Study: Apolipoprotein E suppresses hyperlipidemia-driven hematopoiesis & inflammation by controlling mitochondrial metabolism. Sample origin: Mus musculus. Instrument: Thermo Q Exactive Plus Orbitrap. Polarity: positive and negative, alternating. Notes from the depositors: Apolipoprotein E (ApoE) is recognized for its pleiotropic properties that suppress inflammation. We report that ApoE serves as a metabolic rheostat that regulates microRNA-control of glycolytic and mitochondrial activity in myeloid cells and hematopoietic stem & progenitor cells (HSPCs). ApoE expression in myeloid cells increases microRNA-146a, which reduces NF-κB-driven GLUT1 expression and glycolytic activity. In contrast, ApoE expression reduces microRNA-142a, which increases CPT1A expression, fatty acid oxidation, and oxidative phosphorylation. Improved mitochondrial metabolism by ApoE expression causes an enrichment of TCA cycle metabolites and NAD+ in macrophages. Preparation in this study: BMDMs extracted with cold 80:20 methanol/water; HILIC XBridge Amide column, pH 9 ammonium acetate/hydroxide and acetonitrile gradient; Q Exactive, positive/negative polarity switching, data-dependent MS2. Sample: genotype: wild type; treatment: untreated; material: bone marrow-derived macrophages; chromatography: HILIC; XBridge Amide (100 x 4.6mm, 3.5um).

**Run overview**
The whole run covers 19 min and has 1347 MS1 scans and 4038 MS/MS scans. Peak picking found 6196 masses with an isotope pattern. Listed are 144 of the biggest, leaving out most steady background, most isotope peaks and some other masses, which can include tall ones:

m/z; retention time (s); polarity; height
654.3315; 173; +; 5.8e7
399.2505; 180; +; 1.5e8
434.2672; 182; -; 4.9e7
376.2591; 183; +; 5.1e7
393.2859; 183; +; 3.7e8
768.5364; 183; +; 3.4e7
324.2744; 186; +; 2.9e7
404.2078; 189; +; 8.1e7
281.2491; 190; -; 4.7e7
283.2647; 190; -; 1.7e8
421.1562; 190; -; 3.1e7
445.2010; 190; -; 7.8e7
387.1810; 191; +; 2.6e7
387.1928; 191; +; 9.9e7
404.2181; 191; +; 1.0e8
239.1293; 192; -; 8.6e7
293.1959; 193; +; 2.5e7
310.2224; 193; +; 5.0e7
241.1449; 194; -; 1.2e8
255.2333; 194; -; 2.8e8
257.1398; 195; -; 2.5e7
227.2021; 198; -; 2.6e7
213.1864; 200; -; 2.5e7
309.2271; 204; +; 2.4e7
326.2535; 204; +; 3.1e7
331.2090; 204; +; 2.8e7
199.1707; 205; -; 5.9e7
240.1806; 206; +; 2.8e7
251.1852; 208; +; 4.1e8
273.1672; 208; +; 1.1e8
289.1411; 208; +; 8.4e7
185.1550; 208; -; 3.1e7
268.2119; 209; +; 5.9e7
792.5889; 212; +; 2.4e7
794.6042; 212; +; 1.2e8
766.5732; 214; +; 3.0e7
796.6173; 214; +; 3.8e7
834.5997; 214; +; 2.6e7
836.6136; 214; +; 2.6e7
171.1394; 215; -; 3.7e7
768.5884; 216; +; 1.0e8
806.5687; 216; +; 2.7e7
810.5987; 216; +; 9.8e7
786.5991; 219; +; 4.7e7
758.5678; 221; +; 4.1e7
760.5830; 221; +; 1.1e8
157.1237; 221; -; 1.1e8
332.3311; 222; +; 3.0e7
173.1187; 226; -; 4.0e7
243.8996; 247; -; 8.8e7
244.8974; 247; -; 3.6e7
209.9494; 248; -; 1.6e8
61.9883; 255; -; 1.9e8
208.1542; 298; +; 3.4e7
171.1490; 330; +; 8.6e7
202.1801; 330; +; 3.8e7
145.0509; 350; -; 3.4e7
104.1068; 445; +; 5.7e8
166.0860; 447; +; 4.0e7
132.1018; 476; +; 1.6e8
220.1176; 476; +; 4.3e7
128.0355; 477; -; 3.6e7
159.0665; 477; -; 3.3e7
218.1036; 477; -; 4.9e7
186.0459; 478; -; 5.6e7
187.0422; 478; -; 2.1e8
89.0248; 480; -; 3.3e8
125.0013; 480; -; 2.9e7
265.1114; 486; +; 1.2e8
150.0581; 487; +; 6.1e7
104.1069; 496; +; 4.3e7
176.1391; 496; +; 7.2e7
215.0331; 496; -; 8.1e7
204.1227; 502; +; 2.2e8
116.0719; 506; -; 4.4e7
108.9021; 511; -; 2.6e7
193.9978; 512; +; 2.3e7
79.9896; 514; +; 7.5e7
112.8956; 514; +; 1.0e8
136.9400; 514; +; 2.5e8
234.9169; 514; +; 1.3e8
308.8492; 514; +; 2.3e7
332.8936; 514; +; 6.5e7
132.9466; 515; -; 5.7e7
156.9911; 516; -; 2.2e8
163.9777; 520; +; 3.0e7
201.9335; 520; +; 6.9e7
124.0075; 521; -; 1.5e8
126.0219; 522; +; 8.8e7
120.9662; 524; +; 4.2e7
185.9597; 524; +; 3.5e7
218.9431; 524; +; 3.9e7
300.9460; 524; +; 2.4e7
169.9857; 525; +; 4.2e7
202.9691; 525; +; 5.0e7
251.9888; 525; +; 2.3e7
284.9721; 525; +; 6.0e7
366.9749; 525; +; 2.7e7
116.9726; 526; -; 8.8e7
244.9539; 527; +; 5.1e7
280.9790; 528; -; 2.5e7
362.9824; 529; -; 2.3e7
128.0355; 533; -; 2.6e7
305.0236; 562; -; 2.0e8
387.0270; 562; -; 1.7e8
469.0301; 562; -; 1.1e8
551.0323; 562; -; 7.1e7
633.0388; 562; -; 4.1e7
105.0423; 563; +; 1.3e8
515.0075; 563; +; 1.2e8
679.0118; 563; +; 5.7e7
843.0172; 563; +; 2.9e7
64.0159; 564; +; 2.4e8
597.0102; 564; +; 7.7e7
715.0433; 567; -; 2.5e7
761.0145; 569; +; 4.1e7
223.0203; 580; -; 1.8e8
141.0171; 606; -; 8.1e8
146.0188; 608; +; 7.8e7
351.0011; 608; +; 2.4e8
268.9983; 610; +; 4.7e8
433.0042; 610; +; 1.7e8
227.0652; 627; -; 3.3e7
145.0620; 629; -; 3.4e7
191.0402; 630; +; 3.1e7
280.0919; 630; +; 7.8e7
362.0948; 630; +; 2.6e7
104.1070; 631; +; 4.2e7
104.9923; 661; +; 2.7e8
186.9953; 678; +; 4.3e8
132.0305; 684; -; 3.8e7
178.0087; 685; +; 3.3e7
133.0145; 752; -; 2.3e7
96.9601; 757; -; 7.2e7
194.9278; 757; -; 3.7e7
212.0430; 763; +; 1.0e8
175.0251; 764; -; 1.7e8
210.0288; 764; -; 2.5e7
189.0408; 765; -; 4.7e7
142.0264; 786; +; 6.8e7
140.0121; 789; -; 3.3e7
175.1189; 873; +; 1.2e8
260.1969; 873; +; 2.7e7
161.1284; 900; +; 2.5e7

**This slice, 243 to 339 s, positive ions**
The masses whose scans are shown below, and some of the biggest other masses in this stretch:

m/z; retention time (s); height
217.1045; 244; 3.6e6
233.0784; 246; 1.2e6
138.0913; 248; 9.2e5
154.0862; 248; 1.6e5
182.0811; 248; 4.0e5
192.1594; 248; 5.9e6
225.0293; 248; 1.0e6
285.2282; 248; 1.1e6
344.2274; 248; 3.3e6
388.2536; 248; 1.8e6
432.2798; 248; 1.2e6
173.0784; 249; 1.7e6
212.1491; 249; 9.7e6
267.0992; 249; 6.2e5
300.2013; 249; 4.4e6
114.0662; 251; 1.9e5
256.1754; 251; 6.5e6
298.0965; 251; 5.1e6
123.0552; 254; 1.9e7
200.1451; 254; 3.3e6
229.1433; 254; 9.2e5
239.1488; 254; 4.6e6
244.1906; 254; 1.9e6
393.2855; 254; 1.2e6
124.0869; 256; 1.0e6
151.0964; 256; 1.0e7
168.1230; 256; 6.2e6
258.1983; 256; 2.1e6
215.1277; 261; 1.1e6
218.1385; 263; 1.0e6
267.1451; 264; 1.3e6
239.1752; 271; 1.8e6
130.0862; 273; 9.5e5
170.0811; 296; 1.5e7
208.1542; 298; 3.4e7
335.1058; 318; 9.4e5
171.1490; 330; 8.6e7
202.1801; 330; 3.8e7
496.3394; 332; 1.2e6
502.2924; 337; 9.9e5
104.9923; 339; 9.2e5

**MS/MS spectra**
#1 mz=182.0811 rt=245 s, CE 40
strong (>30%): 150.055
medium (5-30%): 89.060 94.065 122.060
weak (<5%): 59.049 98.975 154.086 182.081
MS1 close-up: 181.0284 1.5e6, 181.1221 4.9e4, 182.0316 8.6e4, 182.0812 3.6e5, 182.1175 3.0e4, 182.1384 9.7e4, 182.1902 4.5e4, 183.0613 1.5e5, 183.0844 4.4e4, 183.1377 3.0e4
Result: Likely formula C9H11NO3 ([M+H]+, ion C9H12NO3+).

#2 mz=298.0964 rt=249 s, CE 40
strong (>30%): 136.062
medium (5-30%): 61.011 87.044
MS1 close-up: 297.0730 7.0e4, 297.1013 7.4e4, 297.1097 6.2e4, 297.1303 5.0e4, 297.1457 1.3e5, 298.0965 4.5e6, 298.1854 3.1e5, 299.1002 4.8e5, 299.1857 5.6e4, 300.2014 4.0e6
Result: C11H15N5O3S, seen as [M+H]+; assigned to 5'-methylthioadenosine, CSCC1OC(n2cnc3c(N)ncnc32)C(O)C1O. Likely class: 5'-deoxyribonucleosides.
Ranked candidates for C11H15N5O3S [M+H]+: 0.96 5'-methylthioadenosine, CSCC1OC(n2cnc3c(N)ncnc32)C(O)C1O; 0.04 not listed

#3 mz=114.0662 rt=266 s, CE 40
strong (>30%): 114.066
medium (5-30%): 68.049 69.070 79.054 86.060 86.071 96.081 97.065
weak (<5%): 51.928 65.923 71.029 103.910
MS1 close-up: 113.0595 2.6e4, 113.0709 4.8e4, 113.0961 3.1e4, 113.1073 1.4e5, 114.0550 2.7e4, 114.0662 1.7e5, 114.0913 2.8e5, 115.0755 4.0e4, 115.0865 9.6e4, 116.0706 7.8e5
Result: Precursor loses CO to 86.071. Ion formula C4H8N3O+; adduct and structure open. This scan alone may not settle the call. The spectrum may be mixed.

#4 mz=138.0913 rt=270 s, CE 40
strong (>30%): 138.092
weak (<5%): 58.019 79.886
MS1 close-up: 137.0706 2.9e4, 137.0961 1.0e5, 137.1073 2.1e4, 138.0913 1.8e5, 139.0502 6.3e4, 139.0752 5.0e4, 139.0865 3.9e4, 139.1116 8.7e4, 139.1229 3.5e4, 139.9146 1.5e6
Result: Ion formula C8H12NO+; adduct and structure open. This scan alone may not settle the call.

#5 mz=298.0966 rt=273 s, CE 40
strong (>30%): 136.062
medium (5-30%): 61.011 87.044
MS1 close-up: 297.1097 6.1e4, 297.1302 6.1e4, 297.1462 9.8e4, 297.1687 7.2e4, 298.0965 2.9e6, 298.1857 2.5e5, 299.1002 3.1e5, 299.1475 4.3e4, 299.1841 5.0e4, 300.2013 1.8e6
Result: Putatively 5'-methylthioadenosine (C11H15N5O3S, [M+H]+): CSCC1OC(n2cnc3c(N)ncnc32)C(O)C1O. Compound class: Nucleosides, nucleotides, and analogues > 5-deoxyribonucleosides.

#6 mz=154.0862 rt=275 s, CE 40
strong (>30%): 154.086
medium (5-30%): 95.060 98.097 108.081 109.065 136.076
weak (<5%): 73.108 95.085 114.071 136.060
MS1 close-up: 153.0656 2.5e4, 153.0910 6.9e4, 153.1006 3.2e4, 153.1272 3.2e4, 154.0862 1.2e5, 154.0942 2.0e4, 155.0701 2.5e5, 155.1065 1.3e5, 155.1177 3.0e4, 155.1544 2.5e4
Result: Ion formula C8H12NO2+; adduct and structure open.
Ranked candidates for C8H11NO2 [M+H]+: 0.15 4-Deoxypyridoxine, Cc1ncc(CO)c(C)c1O; 0.05 Dopamine, NCCc1ccc(O)c(O)c1; 0.80 not listed

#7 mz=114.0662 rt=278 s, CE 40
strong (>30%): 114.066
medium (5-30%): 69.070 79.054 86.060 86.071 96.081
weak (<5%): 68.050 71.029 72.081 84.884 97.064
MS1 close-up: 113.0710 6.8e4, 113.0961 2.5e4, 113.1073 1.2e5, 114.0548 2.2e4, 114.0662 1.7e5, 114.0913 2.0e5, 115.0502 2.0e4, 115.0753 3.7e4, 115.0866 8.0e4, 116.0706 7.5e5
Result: Precursor loses CO to 86.071. Ion formula C4H8N3O+; adduct and structure open. This scan alone may not settle the call. The spectrum may be mixed.

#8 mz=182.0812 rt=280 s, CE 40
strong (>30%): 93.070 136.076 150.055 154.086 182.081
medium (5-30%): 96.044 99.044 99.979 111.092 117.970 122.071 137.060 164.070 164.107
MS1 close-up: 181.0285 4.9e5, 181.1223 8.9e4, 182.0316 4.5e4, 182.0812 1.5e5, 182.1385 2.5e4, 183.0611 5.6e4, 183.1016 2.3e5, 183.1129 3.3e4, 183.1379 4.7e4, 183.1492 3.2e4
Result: Ion formula C9H12NO3+; adduct and structure open.

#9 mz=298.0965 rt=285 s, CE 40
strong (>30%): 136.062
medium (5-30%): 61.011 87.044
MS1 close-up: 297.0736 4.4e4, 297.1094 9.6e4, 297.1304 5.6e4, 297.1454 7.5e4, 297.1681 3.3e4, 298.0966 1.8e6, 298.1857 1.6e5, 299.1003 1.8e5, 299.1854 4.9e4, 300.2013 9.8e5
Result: Putatively 5'-methylthioadenosine (C11H15N5O3S, [M+H]+): CSCC1OC(n2cnc3c(N)ncnc32)C(O)C1O. Compound class: Nucleosides, nucleotides, and analogues / 5-deoxyribonucleosides.

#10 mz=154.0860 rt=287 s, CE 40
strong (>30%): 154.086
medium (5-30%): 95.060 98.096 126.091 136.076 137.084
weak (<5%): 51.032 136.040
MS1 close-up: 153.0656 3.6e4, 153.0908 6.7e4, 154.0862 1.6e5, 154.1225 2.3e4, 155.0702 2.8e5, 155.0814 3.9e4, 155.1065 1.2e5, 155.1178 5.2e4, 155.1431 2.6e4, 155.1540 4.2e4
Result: Ion formula C8H12NO2+; adduct and structure open.
Ranked candidates for C8H11NO2 [M+H]+: 0.17 4-amino-1-methyl-8-oxabicyclo[3.2.1]oct-3-en-2-one, CC12CCC(O1)C(N)=CC2=O; 0.08 4-Deoxypyridoxine, Cc1ncc(CO)c(C)c1O; 0.07 C=C1C(=O)N2CCCC2C1O; 0.68 not listed

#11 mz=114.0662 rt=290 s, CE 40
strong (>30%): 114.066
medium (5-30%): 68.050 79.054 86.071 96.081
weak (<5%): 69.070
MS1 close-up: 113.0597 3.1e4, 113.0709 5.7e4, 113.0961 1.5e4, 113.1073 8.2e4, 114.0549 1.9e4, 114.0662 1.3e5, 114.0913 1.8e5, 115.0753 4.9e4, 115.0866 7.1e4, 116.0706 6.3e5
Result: Precursor loses CO to 86.071. Ion formula C4H8N3O+; adduct and structure open. This scan alone may not settle the call. The spectrum may be mixed.

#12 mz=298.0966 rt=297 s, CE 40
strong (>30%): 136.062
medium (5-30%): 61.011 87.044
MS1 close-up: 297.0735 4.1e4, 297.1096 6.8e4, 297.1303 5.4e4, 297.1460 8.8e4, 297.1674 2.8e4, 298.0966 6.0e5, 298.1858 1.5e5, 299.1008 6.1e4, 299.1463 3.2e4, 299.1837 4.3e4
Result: Neutral formula C11H15N5O3S ([M+H]+); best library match 5'-methylthioadenosine, SMILES CSCC1OC(n2cnc3c(N)ncnc32)C(O)C1O. Belongs to Nucleosides, nucleotides, and analogues / 5-deoxyribonucleosides.

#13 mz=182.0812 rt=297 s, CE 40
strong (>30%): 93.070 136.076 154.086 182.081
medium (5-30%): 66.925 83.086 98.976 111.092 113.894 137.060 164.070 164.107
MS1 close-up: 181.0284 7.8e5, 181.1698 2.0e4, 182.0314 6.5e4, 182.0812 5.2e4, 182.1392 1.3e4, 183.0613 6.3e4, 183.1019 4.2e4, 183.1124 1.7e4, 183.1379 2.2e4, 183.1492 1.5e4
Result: Ion formula C9H12NO3+; adduct and structure open.

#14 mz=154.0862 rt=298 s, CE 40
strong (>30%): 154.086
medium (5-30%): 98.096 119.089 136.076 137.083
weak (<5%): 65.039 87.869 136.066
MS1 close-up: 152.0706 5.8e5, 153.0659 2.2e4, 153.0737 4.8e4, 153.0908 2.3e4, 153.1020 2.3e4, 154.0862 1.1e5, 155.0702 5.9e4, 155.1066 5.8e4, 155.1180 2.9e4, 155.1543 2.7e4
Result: Ion formula C8H12NO2+; adduct and structure open.

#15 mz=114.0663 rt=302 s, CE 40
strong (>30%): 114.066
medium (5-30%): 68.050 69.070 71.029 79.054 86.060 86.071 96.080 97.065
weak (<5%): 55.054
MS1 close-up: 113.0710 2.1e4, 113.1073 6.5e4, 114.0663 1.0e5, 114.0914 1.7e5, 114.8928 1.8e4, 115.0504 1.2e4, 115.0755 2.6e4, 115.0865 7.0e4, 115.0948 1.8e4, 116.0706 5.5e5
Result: Precursor loses CO to 86.071. Ion formula C4H8N3O+; adduct and structure open. This scan alone may not settle the call. The spectrum may be mixed.

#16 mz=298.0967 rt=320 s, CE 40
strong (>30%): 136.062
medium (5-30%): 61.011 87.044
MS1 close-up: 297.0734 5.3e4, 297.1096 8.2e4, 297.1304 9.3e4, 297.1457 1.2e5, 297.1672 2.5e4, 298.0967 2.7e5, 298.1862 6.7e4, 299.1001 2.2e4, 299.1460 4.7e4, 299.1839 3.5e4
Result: C11H15N5O3S, seen as [M+H]+; assigned to 5'-methylthioadenosine, CSCC1OC(n2cnc3c(N)ncnc32)C(O)C1O. Likely class: 5'-deoxyribonucleosides.
Ranked candidates for C11H15N5O3S [M+H]+: 0.94 5'-methylthioadenosine, CSCC1OC(n2cnc3c(N)ncnc32)C(O)C1O; 0.06 not listed

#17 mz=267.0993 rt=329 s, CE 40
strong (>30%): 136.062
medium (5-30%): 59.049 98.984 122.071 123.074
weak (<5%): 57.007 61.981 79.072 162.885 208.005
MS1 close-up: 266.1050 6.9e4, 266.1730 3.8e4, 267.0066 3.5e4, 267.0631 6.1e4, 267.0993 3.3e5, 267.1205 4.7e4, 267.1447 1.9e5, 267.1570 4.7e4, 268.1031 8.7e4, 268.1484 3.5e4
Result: Fragments with one fitting formula: 122.071 C6H8N3+, 59.049 C3H7O+. Tentative formulas, best first: C13H11N6O+ 0.19. The spectrum may be mixed.

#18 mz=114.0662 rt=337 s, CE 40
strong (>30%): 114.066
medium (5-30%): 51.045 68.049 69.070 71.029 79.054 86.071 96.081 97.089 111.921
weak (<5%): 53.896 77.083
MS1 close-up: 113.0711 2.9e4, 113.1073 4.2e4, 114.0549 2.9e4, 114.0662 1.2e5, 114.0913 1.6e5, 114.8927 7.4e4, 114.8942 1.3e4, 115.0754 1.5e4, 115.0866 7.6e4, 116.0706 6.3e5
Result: Precursor loses CO to 86.071. Likely formula C4H7N3O ([M+H]+, ion C4H8N3O+). The spectrum may be mixed.

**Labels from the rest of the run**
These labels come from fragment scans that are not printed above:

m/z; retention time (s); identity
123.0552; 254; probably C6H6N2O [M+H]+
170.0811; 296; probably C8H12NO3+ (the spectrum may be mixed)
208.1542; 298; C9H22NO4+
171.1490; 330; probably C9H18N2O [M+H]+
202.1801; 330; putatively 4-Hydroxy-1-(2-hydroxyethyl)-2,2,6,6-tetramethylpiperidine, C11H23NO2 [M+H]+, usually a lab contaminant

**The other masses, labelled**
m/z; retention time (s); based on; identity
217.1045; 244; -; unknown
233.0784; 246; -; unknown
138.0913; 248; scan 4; probably C8H12NO+
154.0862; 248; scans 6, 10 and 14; C8H12NO2+
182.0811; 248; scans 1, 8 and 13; probably C9H11NO3 [M+H]+
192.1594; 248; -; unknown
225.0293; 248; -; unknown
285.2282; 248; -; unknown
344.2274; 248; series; probably an ethoxylated polymer, one of a series 44.026 Da apart in neutral mass
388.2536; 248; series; probably an ethoxylated polymer, one of a series 44.026 Da apart in neutral mass
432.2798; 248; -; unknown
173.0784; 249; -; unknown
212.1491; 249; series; probably an ethoxylated polymer, one of a series 44.026 Da apart in neutral mass
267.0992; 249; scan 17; unknown
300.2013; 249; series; probably an ethoxylated polymer, one of a series 44.026 Da apart in neutral mass
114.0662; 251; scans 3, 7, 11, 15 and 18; probably C4H7N3O [M+H]+ (the spectrum may be mixed)
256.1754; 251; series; probably an ethoxylated polymer, one of a series 44.026 Da apart in neutral mass
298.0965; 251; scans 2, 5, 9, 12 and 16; 5'-methylthioadenosine, C11H15N5O3S [M+H]+
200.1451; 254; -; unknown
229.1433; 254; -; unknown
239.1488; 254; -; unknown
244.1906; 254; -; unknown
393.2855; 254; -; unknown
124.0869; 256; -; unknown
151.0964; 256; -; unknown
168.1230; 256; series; probably an ethoxylated polymer, one of a series 44.026 Da apart in neutral mass
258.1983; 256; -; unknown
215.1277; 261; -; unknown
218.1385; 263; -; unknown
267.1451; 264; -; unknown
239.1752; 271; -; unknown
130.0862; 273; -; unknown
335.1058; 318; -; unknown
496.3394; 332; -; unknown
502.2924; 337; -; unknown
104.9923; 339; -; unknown